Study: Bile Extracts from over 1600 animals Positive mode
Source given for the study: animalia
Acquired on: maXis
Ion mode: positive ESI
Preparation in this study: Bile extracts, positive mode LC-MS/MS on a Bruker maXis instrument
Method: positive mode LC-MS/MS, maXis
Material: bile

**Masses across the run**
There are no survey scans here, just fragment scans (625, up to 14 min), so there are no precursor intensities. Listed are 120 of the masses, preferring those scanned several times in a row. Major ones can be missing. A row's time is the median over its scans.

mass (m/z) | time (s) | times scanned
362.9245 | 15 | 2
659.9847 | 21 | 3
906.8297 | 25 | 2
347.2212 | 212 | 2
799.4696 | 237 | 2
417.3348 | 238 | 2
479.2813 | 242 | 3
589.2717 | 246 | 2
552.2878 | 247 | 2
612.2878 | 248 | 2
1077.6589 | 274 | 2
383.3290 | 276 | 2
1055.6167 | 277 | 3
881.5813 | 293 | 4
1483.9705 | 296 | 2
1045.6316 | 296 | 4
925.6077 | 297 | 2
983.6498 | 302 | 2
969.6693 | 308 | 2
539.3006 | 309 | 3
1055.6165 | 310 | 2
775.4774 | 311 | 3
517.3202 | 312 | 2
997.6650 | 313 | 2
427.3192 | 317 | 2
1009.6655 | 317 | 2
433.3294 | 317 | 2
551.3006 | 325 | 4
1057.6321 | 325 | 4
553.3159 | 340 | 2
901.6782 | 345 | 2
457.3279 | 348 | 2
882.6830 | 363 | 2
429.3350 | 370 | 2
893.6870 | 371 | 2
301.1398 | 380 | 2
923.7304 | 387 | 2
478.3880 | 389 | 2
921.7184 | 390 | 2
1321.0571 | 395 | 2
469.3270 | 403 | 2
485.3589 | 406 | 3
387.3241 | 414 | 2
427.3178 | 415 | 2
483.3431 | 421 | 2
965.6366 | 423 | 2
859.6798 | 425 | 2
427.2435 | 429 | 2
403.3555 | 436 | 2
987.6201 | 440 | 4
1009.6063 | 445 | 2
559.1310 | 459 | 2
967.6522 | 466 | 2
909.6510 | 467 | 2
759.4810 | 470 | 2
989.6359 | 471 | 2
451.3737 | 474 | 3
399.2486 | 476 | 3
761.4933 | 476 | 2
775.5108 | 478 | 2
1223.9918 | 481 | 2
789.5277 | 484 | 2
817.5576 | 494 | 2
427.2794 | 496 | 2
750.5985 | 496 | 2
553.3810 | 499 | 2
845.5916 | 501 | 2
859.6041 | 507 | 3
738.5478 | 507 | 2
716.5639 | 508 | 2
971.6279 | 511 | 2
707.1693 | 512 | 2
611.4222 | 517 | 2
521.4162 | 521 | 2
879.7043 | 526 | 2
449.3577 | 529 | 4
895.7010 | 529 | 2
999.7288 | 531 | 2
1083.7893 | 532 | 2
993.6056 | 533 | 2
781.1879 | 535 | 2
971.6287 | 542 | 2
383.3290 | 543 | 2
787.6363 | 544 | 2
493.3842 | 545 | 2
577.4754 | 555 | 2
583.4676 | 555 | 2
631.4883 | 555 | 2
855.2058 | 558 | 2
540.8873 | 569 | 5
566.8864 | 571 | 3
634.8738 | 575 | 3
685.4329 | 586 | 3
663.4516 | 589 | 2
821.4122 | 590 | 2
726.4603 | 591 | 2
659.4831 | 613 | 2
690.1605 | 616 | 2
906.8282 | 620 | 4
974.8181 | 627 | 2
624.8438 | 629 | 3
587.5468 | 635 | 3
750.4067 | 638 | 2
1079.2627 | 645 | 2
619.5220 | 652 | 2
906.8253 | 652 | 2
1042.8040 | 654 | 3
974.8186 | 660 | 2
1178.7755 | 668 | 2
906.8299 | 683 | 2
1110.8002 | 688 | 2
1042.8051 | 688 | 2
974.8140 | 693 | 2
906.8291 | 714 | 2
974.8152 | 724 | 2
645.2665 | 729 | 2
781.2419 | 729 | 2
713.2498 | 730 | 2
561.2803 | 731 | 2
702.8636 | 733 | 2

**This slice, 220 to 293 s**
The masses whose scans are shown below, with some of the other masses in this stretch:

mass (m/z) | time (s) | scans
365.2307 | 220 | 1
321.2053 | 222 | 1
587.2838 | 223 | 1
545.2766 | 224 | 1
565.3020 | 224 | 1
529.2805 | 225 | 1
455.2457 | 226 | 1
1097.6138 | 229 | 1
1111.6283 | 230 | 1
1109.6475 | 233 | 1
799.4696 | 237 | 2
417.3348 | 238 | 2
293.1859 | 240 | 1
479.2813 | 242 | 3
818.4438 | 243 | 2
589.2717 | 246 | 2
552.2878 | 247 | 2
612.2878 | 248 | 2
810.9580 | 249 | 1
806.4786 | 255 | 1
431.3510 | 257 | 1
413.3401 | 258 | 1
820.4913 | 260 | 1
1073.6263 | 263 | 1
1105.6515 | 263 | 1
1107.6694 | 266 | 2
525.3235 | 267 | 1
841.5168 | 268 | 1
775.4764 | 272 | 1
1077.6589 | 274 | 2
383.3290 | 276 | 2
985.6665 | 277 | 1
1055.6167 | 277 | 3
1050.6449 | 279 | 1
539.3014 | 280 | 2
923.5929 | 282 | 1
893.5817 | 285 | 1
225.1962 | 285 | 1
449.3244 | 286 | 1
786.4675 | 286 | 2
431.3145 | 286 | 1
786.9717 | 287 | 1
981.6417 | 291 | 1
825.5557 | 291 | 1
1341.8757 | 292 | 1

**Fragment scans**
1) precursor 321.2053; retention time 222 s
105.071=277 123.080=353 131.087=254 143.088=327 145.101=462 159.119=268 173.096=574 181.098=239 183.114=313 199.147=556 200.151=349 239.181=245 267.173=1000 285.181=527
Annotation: Likely formula C19H28O4 ([M+H]+, ion C19H29O4+).

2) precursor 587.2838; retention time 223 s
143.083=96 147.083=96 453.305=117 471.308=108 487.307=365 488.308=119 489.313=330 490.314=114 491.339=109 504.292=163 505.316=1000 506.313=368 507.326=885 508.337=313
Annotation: Likely formula C27H48O10S ([M+Na]+, ion C27H48NaO10S+). Class: Steroids and steroid derivatives. A better scan would help confirm this.
Ranked candidates for C27H48O10S [M+Na]+:
  CC(CO)CCCC(C)C1C(O)C(O)C2C1(C)CCC1C3(C)CCC(O)CC3C(OS(=O)(=O)O)C(O)C12O: 0.07
  CC(C)C(O)CCC(C)C1CC(O)C2C1(C)CCC1C3(C)CCC(O)C(O)C3C(OS(=O)(=O)O)C(O)C12O: 0.03
  something else: 0.90
Assigned peaks:
  147.083: C7H15OS+
  471.308: C24H48NaO5S+ (C3O5 lost)
  489.313: C27H46NaO6+ (H2O4S lost)
  505.316: C27H46NaO7+ (H2O3S lost)
  507.326: C27H48NaO7+ (SO3 lost)

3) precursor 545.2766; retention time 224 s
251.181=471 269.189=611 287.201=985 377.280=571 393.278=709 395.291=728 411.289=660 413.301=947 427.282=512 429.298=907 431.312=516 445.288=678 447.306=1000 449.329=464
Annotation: Best ion formula, uncertain: C27H45O9S+. Class: Steroids and steroid derivatives.
Assigned peaks:
  269.189: C19H25O+
  393.278: C24H41O2S+ (C3H4O7 lost)
  411.289: C24H43O3S+ (C3H2O6 lost)
  447.306: C27H43O5+ (H2O4S lost)
  449.329: C27H45O5+ (O4S lost)

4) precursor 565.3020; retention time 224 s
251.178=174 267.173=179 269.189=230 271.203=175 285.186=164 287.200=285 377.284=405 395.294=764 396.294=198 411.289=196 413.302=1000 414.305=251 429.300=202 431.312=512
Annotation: Comes out with scan 2, and the two masses fit one molecule, C27H48O10S, as [M+Na]+ there and [M+H]+ here. The ion is then C27H49O10S+.
Assigned peaks:
  251.178: C19H23+
  267.173: C19H23O+
  269.189: C19H25O+
  271.203: C19H27O+
  287.200: C19H27O2+
  377.284: C24H41OS+ (C3H8O9 lost)
  395.294: C24H43O2S+ (C3H6O8 lost)
  411.289: C24H43O3S+ (C3H6O7 lost)
  429.300: C24H45O4S+ (C3H4O6 lost)

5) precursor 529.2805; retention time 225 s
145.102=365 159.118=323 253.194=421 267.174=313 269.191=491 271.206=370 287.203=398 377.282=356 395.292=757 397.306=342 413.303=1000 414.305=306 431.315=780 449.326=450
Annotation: Best ion formula, uncertain: C27H43O10+. The selected precursor is its M+2 isotope peak.

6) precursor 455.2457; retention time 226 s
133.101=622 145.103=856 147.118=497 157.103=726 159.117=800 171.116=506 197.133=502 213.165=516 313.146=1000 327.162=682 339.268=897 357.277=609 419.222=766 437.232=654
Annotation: The ion is C24H39O6S+. Class: Steroids and steroid derivatives.
Assigned peaks:
  133.101: C10H13+
  145.103: C8H17S+
  147.118: C11H15+
  159.117: C12H15+
  171.116: C13H15+
  197.133: C15H17+
  213.165: C16H21+
  313.146: C16H25O4S+ (C8H14O2 lost)
  327.162: C17H27O4S+ (C7H12O2 lost)
  339.268: C21H39OS+ (C3O5 lost)
  357.277: C24H37O2+ (H2O4S lost)
  419.222: C24H35O4S+ (2 H2O lost)
  437.232: C24H37O5S+ (H2O lost)

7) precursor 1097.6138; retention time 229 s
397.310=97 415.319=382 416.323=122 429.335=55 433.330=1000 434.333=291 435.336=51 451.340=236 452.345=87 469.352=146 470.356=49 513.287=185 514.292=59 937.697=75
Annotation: Best ion formula, uncertain: C54H97O18S2+.
Assigned peaks:
  415.319: C27H43O3+

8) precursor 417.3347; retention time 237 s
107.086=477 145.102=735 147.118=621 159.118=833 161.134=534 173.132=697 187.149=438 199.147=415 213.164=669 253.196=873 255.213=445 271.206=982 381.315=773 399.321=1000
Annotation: The ion is C27H45O3+. Class: Steroids and steroid derivatives.
Assigned peaks:
  107.086: C8H11+
  145.102: C11H13+
  147.118: C11H15+
  159.118: C12H15+
  173.132: C13H17+
  187.149: C14H19+
  199.147: C15H19+
  213.164: C16H21+
  271.206: C19H27O+ (C8H18O2 lost)
  381.315: C27H41O+ (2 H2O lost)
  399.321: C27H43O2+ (H2O lost)

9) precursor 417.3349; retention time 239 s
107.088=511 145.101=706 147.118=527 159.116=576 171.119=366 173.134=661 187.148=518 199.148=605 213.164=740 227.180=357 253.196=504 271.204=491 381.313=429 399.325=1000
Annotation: The ion is C27H45O3+. Class: Steroids and steroid derivatives.
Assigned peaks:
  145.101: C11H13+
  147.118: C11H15+
  159.116: C12H15+
  173.134: C13H17+
  187.148: C14H19+
  199.148: C15H19+
  213.164: C16H21+
  227.180: C17H23+ (C10H22O3 lost)
  271.204: C19H27O+ (C8H18O2 lost)
  381.313: C27H41O+ (2 H2O lost)
  399.325: C27H43O2+ (H2O lost)

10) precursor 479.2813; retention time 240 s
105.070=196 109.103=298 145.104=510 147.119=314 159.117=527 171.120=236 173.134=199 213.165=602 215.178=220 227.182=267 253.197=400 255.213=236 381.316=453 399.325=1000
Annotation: Likely formula C27H46O7S ([M+H-2H2O]+, ion C27H43O5S+). Class: Steroids and steroid derivatives.
Assigned peaks:
  105.070: C8H9+
  145.104: C8H17S+
  147.119: C8H19S+
  159.117: C12H15+
  171.120: C10H19S+
  173.134: C10H21S+
  213.165: C16H21+
  215.178: C16H23+
  227.182: C14H27S+
  255.213: C16H31S+
  381.316: C27H41O+ (H2O4S lost)
  399.325: C27H43O2+ (SO3 lost)

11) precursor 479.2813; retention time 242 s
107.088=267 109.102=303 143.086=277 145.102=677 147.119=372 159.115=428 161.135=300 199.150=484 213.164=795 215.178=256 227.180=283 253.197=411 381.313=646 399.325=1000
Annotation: Likely formula C27H46O7S ([M+H-2H2O]+, ion C27H43O5S+). Class: Steroids and steroid derivatives.
Assigned peaks:
  109.102: C8H13+
  143.086: C11H11+
  145.102: C11H13+
  147.119: C8H19S+
  161.135: C9H21S+
  199.150: C12H23S+
  213.164: C16H21+
  215.178: C16H23+
  227.180: C17H23+
  381.313: C27H41O+ (H2O4S lost)
  399.325: C27H43O2+ (SO3 lost)

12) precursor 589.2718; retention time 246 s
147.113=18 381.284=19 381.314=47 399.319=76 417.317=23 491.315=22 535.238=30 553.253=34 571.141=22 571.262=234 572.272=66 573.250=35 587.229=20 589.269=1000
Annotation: Mass differences fit H2O to 571.262, 2 H2O to 553.253, 3 H2O to 535.238.

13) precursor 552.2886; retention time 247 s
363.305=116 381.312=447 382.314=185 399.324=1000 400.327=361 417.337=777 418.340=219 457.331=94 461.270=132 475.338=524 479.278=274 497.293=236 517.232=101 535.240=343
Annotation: Best ion formula, uncertain: C27H44NaO10+. The selected precursor is its M+1 isotope peak.

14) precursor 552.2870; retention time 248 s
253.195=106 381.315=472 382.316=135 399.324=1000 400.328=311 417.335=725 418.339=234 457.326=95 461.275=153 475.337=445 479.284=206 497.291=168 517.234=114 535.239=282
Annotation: Best ion formula, uncertain: C27H44NaO10+. The selected precursor is its M+1 isotope peak.

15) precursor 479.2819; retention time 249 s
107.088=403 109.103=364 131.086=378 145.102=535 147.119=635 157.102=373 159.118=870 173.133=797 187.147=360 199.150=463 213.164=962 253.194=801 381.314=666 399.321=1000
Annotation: Likely formula C27H46O7S ([M+H-2H2O]+, ion C27H43O5S+). Class: Steroids and steroid derivatives.
Assigned peaks:
  131.086: C10H11+
  145.102: C11H13+
  147.119: C8H19S+
  157.102: C12H13+
  159.118: C12H15+
  173.133: C13H17+
  187.147: C14H19+
  213.164: C16H21+
  253.194: C19H25+
  381.314: C27H41O+ (H2O4S lost)
  399.321: C27H43O2+ (SO3 lost)

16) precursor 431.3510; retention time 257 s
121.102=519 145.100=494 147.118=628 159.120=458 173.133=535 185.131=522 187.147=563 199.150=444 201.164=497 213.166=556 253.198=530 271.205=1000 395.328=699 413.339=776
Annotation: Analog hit: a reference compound | CC(CCC(O)CCO)C1CCC2C3C(O)CC4CC(O)CCC4(C)C3CC(O)C12C | [M+H-2H2O]+ | delta +28.0313 | +C2H4. That gives C28H47O3+. The scaffold is a hypothesis.
Assigned peaks:
  121.102: C9H13+
  145.100: C11H13+
  147.118: C11H15+
  173.133: C13H17+
  185.131: C14H17+
  187.147: C14H19+
  199.150: C15H19+
  201.164: C15H21+
  271.205: C19H27O+ (C9H20O2 lost)
  395.328: C28H43O+ (2 H2O lost)
  413.339: C28H45O2+ (H2O lost)

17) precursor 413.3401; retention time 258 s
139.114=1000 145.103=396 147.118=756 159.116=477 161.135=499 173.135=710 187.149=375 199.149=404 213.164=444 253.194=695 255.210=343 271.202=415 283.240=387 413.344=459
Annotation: The ion is C28H45O2+. This ion alone may not settle the call.
Assigned peaks:
  159.116: C12H15+
  187.149: C14H19+
  199.149: C15H19+
  213.164: C16H21+
  253.194: C19H25+ (C9H20O2 lost)
  255.210: C19H27+ (C9H18O2 lost)
  283.240: C21H31+ (C7H14O2 lost)
  413.344: C28H45O2+ precursor

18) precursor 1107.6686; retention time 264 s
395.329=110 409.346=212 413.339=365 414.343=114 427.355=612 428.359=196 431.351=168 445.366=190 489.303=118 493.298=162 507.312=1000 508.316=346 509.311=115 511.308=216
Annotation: A weak lead: PC 18:0;O, C26H52NO9P, [2M+H]+. This ion alone may not settle the call.

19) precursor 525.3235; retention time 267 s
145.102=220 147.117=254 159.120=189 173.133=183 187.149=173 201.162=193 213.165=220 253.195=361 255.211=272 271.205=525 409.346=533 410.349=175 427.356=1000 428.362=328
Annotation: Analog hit: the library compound | CC(CCC(CCO)OS(=O)(=O)O)C1CCC2C3C(O)CC4CC(O)CCC4(C)C3CC(O)C12C | [M+H-2H2O]+ | delta +42.0470 | +C3H6. That gives C29H49O6S+. The link is tentative.
Assigned peaks:
  145.102: C11H13+
  147.117: C11H15+
  159.120: C9H19S+
  173.133: C13H17+
  201.162: C15H21+
  253.195: C19H25+
  271.205: C19H27O+
  409.346: C26H49OS+ (C3O5 lost)
  427.356: C29H47O2+ (H2O4S lost)

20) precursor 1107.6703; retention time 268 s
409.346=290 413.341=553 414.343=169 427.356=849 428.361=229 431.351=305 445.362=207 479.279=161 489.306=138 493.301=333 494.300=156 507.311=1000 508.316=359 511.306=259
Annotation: Best ion formula, uncertain: C52H105N2O18P2+. This ion alone may not settle the call.

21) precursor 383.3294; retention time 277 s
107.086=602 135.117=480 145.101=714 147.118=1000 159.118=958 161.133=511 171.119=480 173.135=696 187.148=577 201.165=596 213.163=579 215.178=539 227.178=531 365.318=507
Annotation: The ion is C27H43O+. Class: Steroids and steroid derivatives.
Assigned peaks:
  107.086: C8H11+
  135.117: C10H15+
  145.101: C11H13+
  159.118: C12H15+
  161.133: C12H17+
  187.148: C14H19+ (C13H24O lost)
  201.165: C15H21+ (C12H22O lost)
  213.163: C16H21+ (C11H22O lost)
  215.178: C16H23+ (C11H20O lost)
  227.178: C17H23+ (C10H20O lost)
  365.318: C27H41+ (H2O lost)

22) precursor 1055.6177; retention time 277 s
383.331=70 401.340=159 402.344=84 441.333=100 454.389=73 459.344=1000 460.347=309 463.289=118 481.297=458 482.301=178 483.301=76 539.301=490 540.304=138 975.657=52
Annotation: Best ion formula, uncertain: C54H96NaO14S2+.
Assigned peaks:
  975.657: C54H96NaO11S+ (SO3 lost)

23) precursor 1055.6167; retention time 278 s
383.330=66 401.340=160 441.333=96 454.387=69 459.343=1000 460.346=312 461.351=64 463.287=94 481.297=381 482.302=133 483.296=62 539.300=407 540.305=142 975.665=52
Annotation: Best ion formula, uncertain: C54H96NaO14S2+.
Assigned peaks:
  975.665: C54H96NaO13+ (OS2 lost)

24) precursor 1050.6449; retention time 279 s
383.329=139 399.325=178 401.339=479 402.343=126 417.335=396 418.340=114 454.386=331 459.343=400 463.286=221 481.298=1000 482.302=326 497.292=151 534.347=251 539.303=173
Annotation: Likely formula C27H48O7S ([2M+NH4]+, ion C54H100NO14S2+). Class: Steroids and steroid derivatives. This ion alone may not settle the call.
Assigned peaks:
  383.329: C27H43O+
  401.339: C27H45O2+
  454.386: C27H52NO4+
  459.343: C29H47O4+

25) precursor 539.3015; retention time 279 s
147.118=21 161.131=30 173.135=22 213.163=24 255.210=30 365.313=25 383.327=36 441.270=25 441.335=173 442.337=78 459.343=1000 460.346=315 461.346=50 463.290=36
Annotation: Likely formula C27H48O7S ([M+Na]+, ion C27H48NaO7S+). Class: Steroids and steroid derivatives.
Assigned peaks:
  441.335: C27H46NaO3+ (H2O4S lost)
  459.343: C27H48NaO4+ (SO3 lost)

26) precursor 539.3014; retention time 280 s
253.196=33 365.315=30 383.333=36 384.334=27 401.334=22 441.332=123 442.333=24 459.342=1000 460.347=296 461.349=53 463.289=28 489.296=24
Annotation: Likely formula C27H48O7S ([M+Na]+, ion C27H48NaO7S+). Class: Steroids and steroid derivatives.
Assigned peaks:
  441.332: C27H46NaO3+ (H2O4S lost)
  459.342: C27H48NaO4+ (SO3 lost)

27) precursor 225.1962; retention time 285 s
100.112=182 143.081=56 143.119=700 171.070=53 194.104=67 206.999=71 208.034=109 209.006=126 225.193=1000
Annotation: [M+H]+ of C13H24N2O; best candidate, uncertain: Dicyclohexylurea, O=C(NC1CCCCC1)NC1CCCCC1. Class: Organic carbonic acids and derivatives.
Ranked candidates for C13H24N2O [M+H]+:
  Dicyclohexylurea, O=C(NC1CCCCC1)NC1CCCCC1: 0.64
  something else: 0.36
Assigned peaks:
  100.112: C6H14N+ (C7H11NO lost)
  143.119: C7H15N2O+ (C6H10 lost)
  225.193: C13H25N2O+ precursor

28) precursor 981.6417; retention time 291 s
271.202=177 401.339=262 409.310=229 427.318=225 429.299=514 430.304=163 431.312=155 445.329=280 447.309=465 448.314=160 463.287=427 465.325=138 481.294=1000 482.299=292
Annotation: Best ion formula, uncertain: C54H90N2NaO12+. A better scan would help confirm this.

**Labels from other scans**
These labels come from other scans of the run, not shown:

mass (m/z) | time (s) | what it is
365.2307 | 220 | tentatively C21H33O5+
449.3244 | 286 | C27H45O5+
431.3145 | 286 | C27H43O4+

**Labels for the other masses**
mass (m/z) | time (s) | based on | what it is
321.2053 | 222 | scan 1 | probably C19H28O4 [M+H]+
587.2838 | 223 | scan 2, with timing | probably [M+Na]+ of the molecule that gives 565.3020 (C27H48O10S)
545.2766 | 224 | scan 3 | tentatively C27H45O9S+
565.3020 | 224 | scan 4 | probably C27H48O10S [M+H]+
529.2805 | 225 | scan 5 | perhaps an isotope peak of C27H43O10+
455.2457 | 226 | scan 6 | C24H39O6S+
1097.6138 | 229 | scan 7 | tentatively C54H97O18S2+
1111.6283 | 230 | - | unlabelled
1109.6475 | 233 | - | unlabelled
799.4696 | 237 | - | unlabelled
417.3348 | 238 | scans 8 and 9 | C27H45O3+
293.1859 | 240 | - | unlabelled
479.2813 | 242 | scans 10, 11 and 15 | probably C27H46O7S [M+H-2H2O]+
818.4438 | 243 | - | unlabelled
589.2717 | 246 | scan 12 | unlabelled
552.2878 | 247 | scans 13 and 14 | perhaps an isotope peak of C27H44NaO10+
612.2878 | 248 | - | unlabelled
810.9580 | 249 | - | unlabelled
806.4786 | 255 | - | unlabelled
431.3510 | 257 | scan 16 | C28H47O3+
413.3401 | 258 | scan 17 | probably C28H45O2+
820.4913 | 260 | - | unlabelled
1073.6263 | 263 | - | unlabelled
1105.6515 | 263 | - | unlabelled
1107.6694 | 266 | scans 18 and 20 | tentatively PC 18:0;O, C26H52NO9P [2M+H]+
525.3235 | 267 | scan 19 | C29H49O6S+
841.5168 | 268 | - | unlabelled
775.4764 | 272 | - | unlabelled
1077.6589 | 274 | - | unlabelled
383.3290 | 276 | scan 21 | C27H43O+
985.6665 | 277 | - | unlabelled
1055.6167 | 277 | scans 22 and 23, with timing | probably [2M+Na]+ of the molecule that gives 539.3014 (C27H48O7S)
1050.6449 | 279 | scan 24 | probably C27H48O7S [2M+NH4]+
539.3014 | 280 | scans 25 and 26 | probably C27H48O7S [M+Na]+
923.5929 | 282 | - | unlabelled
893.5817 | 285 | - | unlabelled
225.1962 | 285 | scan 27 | tentatively Dicyclohexylurea, C13H24N2O [M+H]+, usually a lab contaminant
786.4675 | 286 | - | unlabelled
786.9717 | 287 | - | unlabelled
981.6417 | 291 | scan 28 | tentatively C54H90N2NaO12+
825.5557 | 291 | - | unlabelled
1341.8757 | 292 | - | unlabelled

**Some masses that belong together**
- At 224 s, 2 masses probably come from one molecule, C27H48O10S: 565.3020 [M+H]+ and 587.2838 [M+Na]+.
- At 280 s, 2 masses probably come from one molecule, C27H48O7S: 539.3014 [M+Na]+ and 1055.6167 [2M+Na]+.